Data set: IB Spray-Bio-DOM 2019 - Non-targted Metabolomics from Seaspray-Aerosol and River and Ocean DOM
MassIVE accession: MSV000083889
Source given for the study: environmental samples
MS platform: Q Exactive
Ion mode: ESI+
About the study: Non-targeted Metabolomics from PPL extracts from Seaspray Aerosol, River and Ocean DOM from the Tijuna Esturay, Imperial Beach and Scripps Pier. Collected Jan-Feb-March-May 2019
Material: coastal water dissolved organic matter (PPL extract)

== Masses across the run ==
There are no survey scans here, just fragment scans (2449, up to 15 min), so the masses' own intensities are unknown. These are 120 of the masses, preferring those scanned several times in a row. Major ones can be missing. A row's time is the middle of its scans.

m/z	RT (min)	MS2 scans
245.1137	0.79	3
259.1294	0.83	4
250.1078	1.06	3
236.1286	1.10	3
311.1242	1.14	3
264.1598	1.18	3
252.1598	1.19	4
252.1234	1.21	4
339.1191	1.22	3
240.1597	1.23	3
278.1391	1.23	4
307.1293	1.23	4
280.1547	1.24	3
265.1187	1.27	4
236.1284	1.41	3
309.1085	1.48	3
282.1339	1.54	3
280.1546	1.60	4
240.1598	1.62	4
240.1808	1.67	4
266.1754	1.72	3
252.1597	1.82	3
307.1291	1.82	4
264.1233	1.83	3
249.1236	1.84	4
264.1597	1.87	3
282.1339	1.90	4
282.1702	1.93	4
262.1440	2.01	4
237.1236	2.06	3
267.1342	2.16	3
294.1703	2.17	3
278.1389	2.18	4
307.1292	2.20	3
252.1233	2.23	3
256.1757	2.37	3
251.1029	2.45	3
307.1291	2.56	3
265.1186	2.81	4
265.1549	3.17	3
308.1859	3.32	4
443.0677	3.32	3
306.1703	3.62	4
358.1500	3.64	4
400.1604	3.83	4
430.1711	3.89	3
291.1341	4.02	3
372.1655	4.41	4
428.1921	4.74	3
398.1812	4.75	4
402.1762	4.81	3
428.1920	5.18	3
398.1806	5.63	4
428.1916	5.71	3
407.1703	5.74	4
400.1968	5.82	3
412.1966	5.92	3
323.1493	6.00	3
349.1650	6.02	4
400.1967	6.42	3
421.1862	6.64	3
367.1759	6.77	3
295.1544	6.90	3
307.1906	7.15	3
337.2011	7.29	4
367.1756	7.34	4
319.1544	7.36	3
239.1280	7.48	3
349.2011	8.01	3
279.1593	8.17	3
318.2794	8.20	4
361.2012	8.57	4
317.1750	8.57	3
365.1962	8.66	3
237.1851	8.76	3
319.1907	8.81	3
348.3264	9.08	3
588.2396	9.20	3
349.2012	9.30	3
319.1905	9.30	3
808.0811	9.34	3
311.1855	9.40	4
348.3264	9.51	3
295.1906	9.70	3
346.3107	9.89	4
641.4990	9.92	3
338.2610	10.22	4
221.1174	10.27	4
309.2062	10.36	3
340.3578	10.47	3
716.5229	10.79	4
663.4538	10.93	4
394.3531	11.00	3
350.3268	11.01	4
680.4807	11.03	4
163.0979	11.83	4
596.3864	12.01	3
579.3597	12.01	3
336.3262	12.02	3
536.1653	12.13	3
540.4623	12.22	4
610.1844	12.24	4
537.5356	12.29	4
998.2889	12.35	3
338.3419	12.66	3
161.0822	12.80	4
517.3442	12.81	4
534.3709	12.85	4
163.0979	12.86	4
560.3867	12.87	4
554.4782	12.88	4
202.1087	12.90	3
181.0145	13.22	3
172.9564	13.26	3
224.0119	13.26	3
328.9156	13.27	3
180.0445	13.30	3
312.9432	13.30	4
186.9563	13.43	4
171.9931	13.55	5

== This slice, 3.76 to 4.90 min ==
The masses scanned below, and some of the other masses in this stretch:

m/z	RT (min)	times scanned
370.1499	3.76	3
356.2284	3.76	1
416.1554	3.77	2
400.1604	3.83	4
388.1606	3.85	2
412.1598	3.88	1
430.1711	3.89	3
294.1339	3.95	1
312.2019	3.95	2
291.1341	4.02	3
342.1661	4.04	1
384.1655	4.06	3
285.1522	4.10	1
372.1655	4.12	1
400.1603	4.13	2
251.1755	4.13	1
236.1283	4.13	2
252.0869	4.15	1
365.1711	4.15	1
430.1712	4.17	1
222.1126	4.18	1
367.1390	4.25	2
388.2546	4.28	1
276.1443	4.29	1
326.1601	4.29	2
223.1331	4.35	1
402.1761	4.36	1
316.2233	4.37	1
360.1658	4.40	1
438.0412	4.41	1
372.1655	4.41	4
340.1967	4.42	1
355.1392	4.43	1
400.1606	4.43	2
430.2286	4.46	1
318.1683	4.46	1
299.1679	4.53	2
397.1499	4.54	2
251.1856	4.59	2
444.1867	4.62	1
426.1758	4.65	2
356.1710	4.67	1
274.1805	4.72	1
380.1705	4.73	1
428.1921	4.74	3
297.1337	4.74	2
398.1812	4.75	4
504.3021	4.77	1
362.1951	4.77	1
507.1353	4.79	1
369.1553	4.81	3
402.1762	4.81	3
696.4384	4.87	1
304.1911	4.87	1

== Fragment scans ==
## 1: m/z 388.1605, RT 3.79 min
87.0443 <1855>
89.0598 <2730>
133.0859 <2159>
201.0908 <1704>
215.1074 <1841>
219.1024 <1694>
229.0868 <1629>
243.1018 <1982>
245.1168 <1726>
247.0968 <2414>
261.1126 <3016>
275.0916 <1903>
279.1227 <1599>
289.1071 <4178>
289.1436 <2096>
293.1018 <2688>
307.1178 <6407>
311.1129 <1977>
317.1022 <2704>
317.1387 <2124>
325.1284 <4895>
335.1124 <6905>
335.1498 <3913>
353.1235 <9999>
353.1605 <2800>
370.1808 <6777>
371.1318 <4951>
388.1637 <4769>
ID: Likely formula C17H22O9 ([M+NH4]+, ion C17H26NO9+).
Peak formulas, by exact mass:
- m/z 388.1637 C17H26NO9+ precursor
- m/z 353.1235 C17H21O8+ loss of H2O + NH3
- m/z 335.1124 C17H19O7+ loss of 2 H2O + NH3
- m/z 325.1284 C16H21O7+ loss of CH5NO2
- m/z 317.1022 C17H17O6+
- m/z 311.1129 C15H19O7+ loss of C2H7NO2
- m/z 307.1178 C16H19O6+
- m/z 293.1018 C15H17O6+
- m/z 289.1071 C16H17O5+
- m/z 279.1227 C15H19O5+
- m/z 275.0916 C15H15O5+
- m/z 261.1126 C15H17O4+
- m/z 247.0968 C14H15O4+
- m/z 245.1168 C15H17O3+
- m/z 243.1018 C15H15O3+
- m/z 229.0868 C14H13O3+
- m/z 219.1024 C13H15O3+
- m/z 215.1074 C14H15O2+
- m/z 201.0908 C13H13O2+
- m/z 133.0859 C6H13O3+
- m/z 89.0598 C4H9O2+
- m/z 87.0443 C4H7O2+

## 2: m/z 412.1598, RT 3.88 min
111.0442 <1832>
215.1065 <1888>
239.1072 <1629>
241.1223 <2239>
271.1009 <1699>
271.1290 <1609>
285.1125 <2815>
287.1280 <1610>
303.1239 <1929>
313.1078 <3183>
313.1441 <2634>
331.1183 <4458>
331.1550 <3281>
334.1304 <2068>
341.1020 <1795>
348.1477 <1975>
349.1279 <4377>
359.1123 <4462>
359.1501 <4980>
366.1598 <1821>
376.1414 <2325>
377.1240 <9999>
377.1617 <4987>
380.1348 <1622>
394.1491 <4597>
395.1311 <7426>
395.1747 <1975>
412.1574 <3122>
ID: The ion is C19H26NO9+.
Peak formulas, by exact mass:
- m/z 412.1574 C19H26NO9+ precursor
- m/z 394.1491 C19H24NO8+ loss of H2O
- m/z 380.1348 C18H22NO8+ loss of CH4O
- m/z 377.1240 C19H21O8+ loss of H2O + NH3
- m/z 359.1123 C19H19O7+ loss of 2 H2O + NH3
- m/z 349.1279 C18H21O7+ loss of CH5NO2
- m/z 341.1020 C19H17O6+
- m/z 331.1183 C18H19O6+
- m/z 313.1078 C18H17O5+
- m/z 303.1239 C17H19O5+
- m/z 287.1280 C17H19O4+
- m/z 285.1125 C17H17O4+
- m/z 241.1223 C16H17O2+
- m/z 239.1072 C16H15O2+
- m/z 215.1065 C14H15O2+
- m/z 111.0442 C6H7O2+

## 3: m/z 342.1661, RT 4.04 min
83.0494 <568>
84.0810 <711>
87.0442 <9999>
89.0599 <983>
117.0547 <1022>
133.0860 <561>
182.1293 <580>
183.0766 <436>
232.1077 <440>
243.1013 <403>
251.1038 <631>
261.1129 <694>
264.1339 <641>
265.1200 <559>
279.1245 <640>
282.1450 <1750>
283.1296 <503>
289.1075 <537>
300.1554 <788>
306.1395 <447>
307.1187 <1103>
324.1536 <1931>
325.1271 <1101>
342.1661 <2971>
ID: Ion formula probably C15H24N3O6+.
Peak formulas, by exact mass:
- m/z 342.1661 C15H24N3O6+ precursor
- m/z 300.1554 C13H22N3O5+ loss of C2H2O
- m/z 283.1296 C13H19N2O5+ loss of C2H5NO
- m/z 282.1450 C13H20N3O4+ loss of C2H4O2
- m/z 264.1339 C13H18N3O3+ loss of C2H6O3
- m/z 251.1038 C12H15N2O4+ loss of C3H9NO2
- m/z 232.1077 C12H14N3O2+
- m/z 183.0766 C8H11N2O3+
- m/z 182.1293 C9H16N3O+
- m/z 133.0860 C6H13O3+
- m/z 117.0547 C5H9O3+
- m/z 89.0599 C4H9O2+
- m/z 87.0442 C4H7O2+
- m/z 84.0810 C5H10N+
- m/z 83.0494 C5H7O+

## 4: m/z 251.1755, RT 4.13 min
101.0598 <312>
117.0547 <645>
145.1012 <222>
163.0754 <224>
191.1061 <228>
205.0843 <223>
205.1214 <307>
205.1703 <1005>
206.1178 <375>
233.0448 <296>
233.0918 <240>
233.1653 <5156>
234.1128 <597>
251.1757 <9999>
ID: Likely formula C14H22N2O2 ([M+H]+, ion C14H23N2O2+).
Peak formulas, by exact mass:
- m/z 251.1757 C14H23N2O2+ precursor
- m/z 233.1653 C14H21N2O+ loss of H2O
- m/z 206.1178 C12H16NO2+ loss of C2H7N
- m/z 205.1703 C13H21N2+ loss of CH2O2
- m/z 191.1061 C12H15O2+ loss of C2H8N2
- m/z 163.0754 C10H11O2+ loss of C4H12N2
- m/z 145.1012 C11H13+
- m/z 101.0598 C5H9O2+

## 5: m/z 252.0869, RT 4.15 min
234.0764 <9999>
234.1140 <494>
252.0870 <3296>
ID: The ion is C12H14NO5+.
Peak formulas, by exact mass:
- m/z 252.0870 C12H14NO5+ precursor
- m/z 234.0764 C12H12NO4+ loss of H2O

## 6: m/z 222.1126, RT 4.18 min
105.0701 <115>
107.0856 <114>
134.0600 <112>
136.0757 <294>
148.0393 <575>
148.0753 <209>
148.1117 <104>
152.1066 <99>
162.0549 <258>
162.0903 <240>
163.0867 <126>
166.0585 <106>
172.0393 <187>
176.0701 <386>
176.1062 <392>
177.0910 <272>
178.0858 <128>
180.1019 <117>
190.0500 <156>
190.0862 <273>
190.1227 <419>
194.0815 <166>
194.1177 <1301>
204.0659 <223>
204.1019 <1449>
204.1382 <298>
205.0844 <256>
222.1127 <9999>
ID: Likely formula C12H15NO3 ([M+H]+, ion C12H16NO3+).
Peak formulas, by exact mass:
- m/z 222.1127 C12H16NO3+ precursor
- m/z 204.1019 C12H14NO2+ loss of H2O
- m/z 194.1177 C11H16NO2+ loss of CO
- m/z 194.0815 C10H12NO3+ loss of C2H4
- m/z 190.0862 C11H12NO2+ loss of CH4O
- m/z 180.1019 C10H14NO2+ loss of C2H2O
- m/z 178.0858 C10H12NO2+ loss of C2H4O
- m/z 177.0910 C11H13O2+ loss of CH3NO
- m/z 176.1062 C11H14NO+ loss of CH2O2
- m/z 176.0701 C10H10NO2+ loss of C2H6O
- m/z 162.0549 C9H8NO2+ loss of C3H8O
- m/z 152.1066 C9H14NO+ loss of C3H2O2
- m/z 148.1117 C10H14N+ loss of C2H2O3
- m/z 148.0753 C9H10NO+ loss of C3H6O2
- m/z 148.0393 C8H6NO2+ loss of C4H10O
- m/z 136.0757 C8H10NO+ loss of C4H6O2
- m/z 134.0600 C8H8NO+ loss of C4H8O2
- m/z 107.0856 C8H11+
- m/z 105.0701 C8H9+

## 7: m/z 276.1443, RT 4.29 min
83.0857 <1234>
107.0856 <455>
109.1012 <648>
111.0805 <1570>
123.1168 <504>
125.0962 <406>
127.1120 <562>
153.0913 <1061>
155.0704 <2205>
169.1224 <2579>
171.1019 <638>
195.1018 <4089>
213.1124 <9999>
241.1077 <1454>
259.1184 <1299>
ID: The ion is C12H22NO6+.
Peak formulas, by exact mass:
- m/z 259.1184 C12H19O6+ loss of NH3
- m/z 241.1077 C12H17O5+ loss of H2O + NH3
- m/z 213.1124 C11H17O4+ loss of CH5NO2
- m/z 195.1018 C11H15O3+
- m/z 171.1019 C9H15O3+
- m/z 169.1224 C10H17O2+
- m/z 155.0704 C8H11O3+
- m/z 153.0913 C9H13O2+
- m/z 127.1120 C8H15O+
- m/z 125.0962 C8H13O+
- m/z 123.1168 C9H15+
- m/z 111.0805 C7H11O+
- m/z 109.1012 C8H13+
- m/z 107.0856 C8H11+
- m/z 83.0857 C6H11+

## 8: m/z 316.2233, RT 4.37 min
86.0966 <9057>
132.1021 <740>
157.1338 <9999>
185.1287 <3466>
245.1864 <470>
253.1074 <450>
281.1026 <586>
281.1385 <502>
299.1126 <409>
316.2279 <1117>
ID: Likely formula C15H29N3O4 ([M+H]+, ion C15H30N3O4+).
Structure candidates for C15H29N3O4 [M+H]+, most likely first:
- Leu-Ala-Leu, CC(C)CC(N)C(=O)NC(C)C(=O)NC(CC(C)C)C(=O)O, p=13%
- other, p=87%
Peak formulas, by exact mass:
- m/z 245.1864 C12H25N2O3+ loss of C3H5NO
- m/z 185.1287 C9H17N2O2+
- m/z 157.1338 C8H17N2O+
- m/z 132.1021 C6H14NO2+
- m/z 86.0966 C5H12N+

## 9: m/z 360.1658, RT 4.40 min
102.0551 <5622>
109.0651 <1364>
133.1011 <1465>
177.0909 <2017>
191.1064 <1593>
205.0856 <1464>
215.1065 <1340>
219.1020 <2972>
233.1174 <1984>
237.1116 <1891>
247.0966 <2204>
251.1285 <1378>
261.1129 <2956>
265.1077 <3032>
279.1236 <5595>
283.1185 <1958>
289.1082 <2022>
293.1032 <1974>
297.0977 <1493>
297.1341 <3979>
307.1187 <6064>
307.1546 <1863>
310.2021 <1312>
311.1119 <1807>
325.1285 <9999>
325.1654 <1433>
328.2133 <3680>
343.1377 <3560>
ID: The ion is C16H26NO8+.
Peak formulas, by exact mass:
- m/z 325.1285 C16H21O7+ loss of H2O + NH3
- m/z 311.1119 C15H19O7+
- m/z 307.1187 C16H19O6+ loss of 2 H2O + NH3
- m/z 297.1341 C15H21O6+ loss of CH5NO2
- m/z 297.0977 C14H17O7+
- m/z 293.1032 C15H17O6+
- m/z 289.1082 C16H17O5+
- m/z 283.1185 C14H19O6+ loss of C2H7NO2
- m/z 279.1236 C15H19O5+
- m/z 265.1077 C14H17O5+
- m/z 261.1129 C15H17O4+
- m/z 251.1285 C14H19O4+
- m/z 247.0966 C14H15O4+
- m/z 237.1116 C13H17O4+
- m/z 233.1174 C14H17O3+
- m/z 219.1020 C13H15O3+
- m/z 215.1065 C14H15O2+
- m/z 191.1064 C12H15O2+
- m/z 177.0909 C11H13O2+
- m/z 133.1011 C10H13+
- m/z 109.0651 C7H9O+

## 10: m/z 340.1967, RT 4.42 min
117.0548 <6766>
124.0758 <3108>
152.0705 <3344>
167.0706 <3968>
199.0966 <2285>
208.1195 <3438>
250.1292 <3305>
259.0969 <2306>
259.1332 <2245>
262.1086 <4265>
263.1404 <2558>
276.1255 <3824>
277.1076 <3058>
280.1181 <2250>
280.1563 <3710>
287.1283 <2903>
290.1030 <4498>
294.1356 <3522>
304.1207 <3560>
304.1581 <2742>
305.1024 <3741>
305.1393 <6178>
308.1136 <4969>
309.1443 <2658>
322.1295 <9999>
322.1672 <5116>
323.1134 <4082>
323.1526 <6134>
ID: Ion formula probably C14H30NO8+. A better scan would help confirm this. Much of the strong signal is not assigned to this ion.

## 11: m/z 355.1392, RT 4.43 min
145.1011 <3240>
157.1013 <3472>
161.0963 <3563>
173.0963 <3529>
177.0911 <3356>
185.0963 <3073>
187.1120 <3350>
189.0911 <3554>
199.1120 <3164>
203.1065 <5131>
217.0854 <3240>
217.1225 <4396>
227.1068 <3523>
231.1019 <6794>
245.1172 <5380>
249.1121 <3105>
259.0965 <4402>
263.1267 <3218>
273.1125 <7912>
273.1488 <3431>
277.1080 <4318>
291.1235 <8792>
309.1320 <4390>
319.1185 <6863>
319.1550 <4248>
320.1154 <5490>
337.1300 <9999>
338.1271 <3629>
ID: Likely formula C17H22O8 ([M+H]+, ion C17H23O8+).
Peak formulas, by exact mass:
- m/z 319.1185 C17H19O6+ loss of 2 H2O
- m/z 291.1235 C16H19O5+ loss of CH2O2 + H2O
- m/z 277.1080 C15H17O5+ loss of C2H6O3
- m/z 273.1125 C16H17O4+
- m/z 259.0965 C15H15O4+
- m/z 249.1121 C14H17O4+
- m/z 245.1172 C15H17O3+
- m/z 231.1019 C14H15O3+
- m/z 227.1068 C15H15O2+
- m/z 217.1225 C14H17O2+
- m/z 217.0854 C13H13O3+
- m/z 203.1065 C13H15O2+
- m/z 199.1120 C14H15O+
- m/z 189.0911 C12H13O2+
- m/z 187.1120 C13H15O+
- m/z 185.0963 C13H13O+
- m/z 177.0911 C11H13O2+
- m/z 173.0963 C12H13O+
- m/z 161.0963 C11H13O+
- m/z 157.1013 C12H13+
- m/z 145.1011 C11H13+

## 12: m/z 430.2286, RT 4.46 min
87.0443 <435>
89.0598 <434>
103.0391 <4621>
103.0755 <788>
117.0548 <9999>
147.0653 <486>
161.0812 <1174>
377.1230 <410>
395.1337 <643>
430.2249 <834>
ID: [M+NH4]+ of C17H32O11, probably COC(=O)COCCOCCOCCOCCOCCOCCOCC(=O)O.
Structure candidates for C17H32O11 [M+NH4]+, most likely first:
- COC(=O)COCCOCCOCCOCCOCCOCCOCC(=O)O, p=72%
- other, p=28%
Peak formulas, by exact mass:
- m/z 430.2249 C17H36NO11+ precursor
- m/z 161.0812 C7H13O4+ (*CCOCCOCC(=O)OC)
- m/z 147.0653 C6H11O4+
- m/z 117.0548 C5H9O3+ (*CCOCC(=O)OC)
- m/z 103.0755 C5H11O2+
- m/z 103.0391 C4H7O3+
- m/z 89.0598 C4H9O2+
- m/z 87.0443 C4H7O2+

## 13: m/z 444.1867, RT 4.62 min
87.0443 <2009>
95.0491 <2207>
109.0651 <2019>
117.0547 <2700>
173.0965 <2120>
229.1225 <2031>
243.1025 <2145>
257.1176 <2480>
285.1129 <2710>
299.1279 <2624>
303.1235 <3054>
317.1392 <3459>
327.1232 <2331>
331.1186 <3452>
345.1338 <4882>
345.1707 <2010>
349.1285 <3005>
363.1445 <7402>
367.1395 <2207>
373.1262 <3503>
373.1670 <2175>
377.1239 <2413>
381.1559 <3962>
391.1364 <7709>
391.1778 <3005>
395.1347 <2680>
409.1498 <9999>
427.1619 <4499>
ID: Likely formula C20H26O10 ([M+NH4]+, ion C20H30NO10+).
Peak formulas, by exact mass:
- m/z 409.1498 C20H25O9+ loss of H2O + NH3
- m/z 395.1347 C19H23O9+
- m/z 381.1559 C19H25O8+ loss of CH5NO2
- m/z 377.1239 C19H21O8+
- m/z 367.1395 C18H23O8+ loss of C2H7NO2
- m/z 363.1445 C19H23O7+
- m/z 349.1285 C18H21O7+
- m/z 345.1338 C19H21O6+
- m/z 331.1186 C18H19O6+
- m/z 327.1232 C19H19O5+
- m/z 317.1392 C18H21O5+
- m/z 303.1235 C17H19O5+
- m/z 299.1279 C18H19O4+
- m/z 285.1129 C17H17O4+
- m/z 243.1025 C15H15O3+
- m/z 229.1225 C15H17O2+
- m/z 173.0965 C12H13O+
- m/z 117.0547 C5H9O3+
- m/z 109.0651 C7H9O+
- m/z 95.0491 C6H7O+
- m/z 87.0443 C4H7O2+

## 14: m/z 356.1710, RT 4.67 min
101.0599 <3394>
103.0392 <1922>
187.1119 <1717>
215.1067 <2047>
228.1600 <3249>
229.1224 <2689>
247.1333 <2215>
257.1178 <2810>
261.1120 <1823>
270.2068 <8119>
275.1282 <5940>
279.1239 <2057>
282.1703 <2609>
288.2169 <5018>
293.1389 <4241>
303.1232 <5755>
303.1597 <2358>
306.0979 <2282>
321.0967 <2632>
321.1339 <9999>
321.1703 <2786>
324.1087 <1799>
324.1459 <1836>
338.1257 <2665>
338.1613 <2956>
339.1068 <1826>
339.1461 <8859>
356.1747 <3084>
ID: The ion is C17H26NO7+.
Peak formulas, by exact mass:
- m/z 356.1747 C17H26NO7+ precursor
- m/z 321.1339 C17H21O6+ loss of H2O + NH3
- m/z 303.1232 C17H19O5+ loss of 2 H2O + NH3
- m/z 293.1389 C16H21O5+ loss of CH5NO2
- m/z 282.1703 C15H24NO4+ loss of C2H2O3
- m/z 279.1239 C15H19O5+ loss of C2H7NO2
- m/z 275.1282 C16H19O4+
- m/z 261.1120 C15H17O4+
- m/z 257.1178 C16H17O3+
- m/z 247.1333 C15H19O3+
- m/z 229.1224 C15H17O2+
- m/z 228.1600 C12H22NO3+
- m/z 215.1067 C14H15O2+
- m/z 187.1119 C13H15O+
- m/z 103.0392 C4H7O3+
- m/z 101.0599 C5H9O2+

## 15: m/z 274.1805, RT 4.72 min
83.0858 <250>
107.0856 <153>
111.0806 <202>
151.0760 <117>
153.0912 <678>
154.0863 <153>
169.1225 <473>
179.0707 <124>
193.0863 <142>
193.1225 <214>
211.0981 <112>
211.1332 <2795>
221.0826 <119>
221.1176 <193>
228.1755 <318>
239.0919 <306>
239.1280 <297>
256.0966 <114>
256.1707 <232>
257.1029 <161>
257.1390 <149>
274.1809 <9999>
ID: Neutral losses: CH2O2 to 228.1755. Small ions: 169.1225 C10H17O2+, 154.0863 C8H12NO2+, 153.0912 C9H13O2+, 111.0806 C7H11O+, 107.0856 C8H11+, 83.0858 C6H11+.

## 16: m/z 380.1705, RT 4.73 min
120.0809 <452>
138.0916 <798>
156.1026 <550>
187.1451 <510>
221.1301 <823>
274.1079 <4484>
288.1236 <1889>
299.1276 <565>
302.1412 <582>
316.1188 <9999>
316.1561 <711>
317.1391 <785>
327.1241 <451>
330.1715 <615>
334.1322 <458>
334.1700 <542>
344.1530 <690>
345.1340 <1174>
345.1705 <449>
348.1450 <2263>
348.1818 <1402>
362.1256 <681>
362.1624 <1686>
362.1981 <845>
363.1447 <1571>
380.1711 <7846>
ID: The ion is C19H26NO7+.
Peak formulas, by exact mass:
- m/z 380.1711 C19H26NO7+ precursor
- m/z 363.1447 C19H23O7+ loss of NH3
- m/z 348.1450 C18H22NO6+ loss of CH4O
- m/z 345.1340 C19H21O6+ loss of H2O + NH3
- m/z 317.1391 C18H21O5+ loss of CH5NO2
- m/z 316.1188 C17H18NO5+
- m/z 299.1276 C18H19O4+
- m/z 288.1236 C16H18NO4+ loss of C3H8O3
- m/z 274.1079 C15H16NO4+
- m/z 156.1026 C8H14NO2+
- m/z 138.0916 C8H12NO+
- m/z 120.0809 C8H10N+

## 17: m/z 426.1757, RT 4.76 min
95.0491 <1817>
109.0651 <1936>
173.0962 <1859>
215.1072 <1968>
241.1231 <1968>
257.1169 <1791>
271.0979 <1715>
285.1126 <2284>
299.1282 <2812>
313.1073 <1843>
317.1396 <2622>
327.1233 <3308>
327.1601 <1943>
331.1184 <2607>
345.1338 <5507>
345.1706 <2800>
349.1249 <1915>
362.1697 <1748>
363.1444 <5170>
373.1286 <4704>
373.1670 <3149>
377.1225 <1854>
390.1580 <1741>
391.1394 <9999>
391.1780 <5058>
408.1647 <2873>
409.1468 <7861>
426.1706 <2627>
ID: The ion is C20H28NO9+.
Peak formulas, by exact mass:
- m/z 408.1647 C20H26NO8+ loss of H2O
- m/z 391.1394 C20H23O8+ loss of H2O + NH3
- m/z 377.1225 C19H21O8+
- m/z 373.1286 C20H21O7+ loss of 2 H2O + NH3
- m/z 363.1444 C19H23O7+ loss of CH5NO2
- m/z 345.1338 C19H21O6+
- m/z 331.1184 C18H19O6+
- m/z 327.1233 C19H19O5+
- m/z 317.1396 C18H21O5+
- m/z 313.1073 C18H17O5+
- m/z 299.1282 C18H19O4+
- m/z 285.1126 C17H17O4+
- m/z 257.1169 C16H17O3+
- m/z 241.1231 C16H17O2+
- m/z 215.1072 C14H15O2+
- m/z 173.0962 C12H13O+
- m/z 109.0651 C7H9O+
- m/z 95.0491 C6H7O+

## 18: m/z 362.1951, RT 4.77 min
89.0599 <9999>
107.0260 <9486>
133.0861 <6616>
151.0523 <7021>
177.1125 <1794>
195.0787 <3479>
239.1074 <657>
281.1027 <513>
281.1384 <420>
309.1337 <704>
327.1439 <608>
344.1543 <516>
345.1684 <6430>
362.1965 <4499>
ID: Likely formula C14H29ClO7 ([M+NH4]+, ion C14H33ClNO7+).
Structure candidates for C14H29ClO7 [M+NH4]+, most likely first:
- OCCOCCOCCOCCOCCOCCOCCCl, p=43%
- other, p=57%
Peak formulas, by exact mass:
- m/z 362.1965 C14H33ClNO7+ precursor
- m/z 345.1684 C14H30ClO7+ loss of NH3
- m/z 195.0787 C8H16ClO3+
- m/z 177.1125 C8H17O4+
- m/z 151.0523 C6H12ClO2+
- m/z 133.0861 C6H13O3+
- m/z 107.0260 C4H8ClO+
- m/z 89.0599 C4H9O2+

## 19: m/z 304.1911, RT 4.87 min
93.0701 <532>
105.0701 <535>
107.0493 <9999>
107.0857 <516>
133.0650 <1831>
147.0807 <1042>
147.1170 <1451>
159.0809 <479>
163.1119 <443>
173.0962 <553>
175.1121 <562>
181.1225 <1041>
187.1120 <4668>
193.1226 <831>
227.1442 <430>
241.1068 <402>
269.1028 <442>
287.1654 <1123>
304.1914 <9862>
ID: The ion is C18H26NO3+.
Peak formulas, by exact mass:
- m/z 304.1914 C18H26NO3+ precursor
- m/z 287.1654 C18H23O3+ loss of NH3
- m/z 227.1442 C16H19O+ loss of C2H7NO2
- m/z 193.1226 C12H17O2+
- m/z 187.1120 C13H15O+
- m/z 181.1225 C11H17O2+
- m/z 175.1121 C12H15O+
- m/z 173.0962 C12H13O+
- m/z 163.1119 C11H15O+
- m/z 159.0809 C11H11O+
- m/z 147.1170 C11H15+
- m/z 147.0807 C10H11O+
- m/z 133.0650 C9H9O+
- m/z 107.0857 C8H11+
- m/z 107.0493 C7H7O+
- m/z 105.0701 C8H9+
- m/z 93.0701 C7H9+

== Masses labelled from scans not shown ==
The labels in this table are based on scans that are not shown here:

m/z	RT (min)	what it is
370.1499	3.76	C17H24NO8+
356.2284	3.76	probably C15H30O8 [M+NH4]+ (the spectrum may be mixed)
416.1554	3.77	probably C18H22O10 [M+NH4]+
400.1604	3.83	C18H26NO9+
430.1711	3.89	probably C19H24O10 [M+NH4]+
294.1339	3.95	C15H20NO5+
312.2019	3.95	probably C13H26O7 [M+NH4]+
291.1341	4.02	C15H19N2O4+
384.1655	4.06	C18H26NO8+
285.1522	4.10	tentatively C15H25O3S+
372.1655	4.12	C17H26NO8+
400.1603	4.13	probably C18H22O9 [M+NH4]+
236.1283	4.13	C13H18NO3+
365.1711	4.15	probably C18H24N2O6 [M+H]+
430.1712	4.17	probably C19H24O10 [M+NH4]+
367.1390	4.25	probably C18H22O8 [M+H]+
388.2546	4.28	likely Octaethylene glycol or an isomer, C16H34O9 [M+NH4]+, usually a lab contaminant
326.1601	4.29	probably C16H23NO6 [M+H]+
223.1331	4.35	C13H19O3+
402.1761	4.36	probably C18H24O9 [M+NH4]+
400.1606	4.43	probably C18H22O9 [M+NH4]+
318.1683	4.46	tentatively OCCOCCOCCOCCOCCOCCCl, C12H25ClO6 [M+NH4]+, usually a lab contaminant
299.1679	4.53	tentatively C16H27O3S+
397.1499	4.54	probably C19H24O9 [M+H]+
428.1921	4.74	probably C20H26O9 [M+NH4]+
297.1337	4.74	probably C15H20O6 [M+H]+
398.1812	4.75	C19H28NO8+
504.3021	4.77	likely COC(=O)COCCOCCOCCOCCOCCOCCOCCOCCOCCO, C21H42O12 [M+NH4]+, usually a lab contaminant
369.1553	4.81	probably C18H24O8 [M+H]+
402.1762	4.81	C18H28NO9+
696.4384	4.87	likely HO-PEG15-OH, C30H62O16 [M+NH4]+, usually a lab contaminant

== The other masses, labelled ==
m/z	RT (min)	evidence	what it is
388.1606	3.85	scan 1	probably C17H22O9 [M+NH4]+
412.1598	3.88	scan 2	C19H26NO9+
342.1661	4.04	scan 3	tentatively C15H24N3O6+
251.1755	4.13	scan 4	probably C14H22N2O2 [M+H]+
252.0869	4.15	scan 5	C12H14NO5+
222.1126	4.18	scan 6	probably C12H15NO3 [M+H]+
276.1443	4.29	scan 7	C12H22NO6+
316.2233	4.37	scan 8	probably C15H29N3O4 [M+H]+
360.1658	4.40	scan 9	C16H26NO8+
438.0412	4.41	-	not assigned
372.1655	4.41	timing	probably [M+NH4]+ of the molecule that gives 355.1392 (C17H22O8)
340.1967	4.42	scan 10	tentatively C14H30NO8+ (the spectrum may be mixed)
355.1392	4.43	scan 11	probably C17H22O8 [M+H]+
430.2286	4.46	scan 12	likely COC(=O)COCCOCCOCCOCCOCCOCCOCC(=O)O, C17H32O11 [M+NH4]+, usually a lab contaminant
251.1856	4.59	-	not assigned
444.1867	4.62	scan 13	probably C20H26O10 [M+NH4]+
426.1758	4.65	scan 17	C20H28NO9+
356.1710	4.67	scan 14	C17H26NO7+
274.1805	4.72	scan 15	not assigned
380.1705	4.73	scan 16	C19H26NO7+
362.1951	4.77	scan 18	probably C14H29ClO7 [M+NH4]+
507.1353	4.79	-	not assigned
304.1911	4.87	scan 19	C18H26NO3+

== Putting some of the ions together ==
- At 4.43 min, 2 masses probably come from one molecule, C17H22O8: 355.1392 [M+H]+ and 372.1655 [M+NH4]+.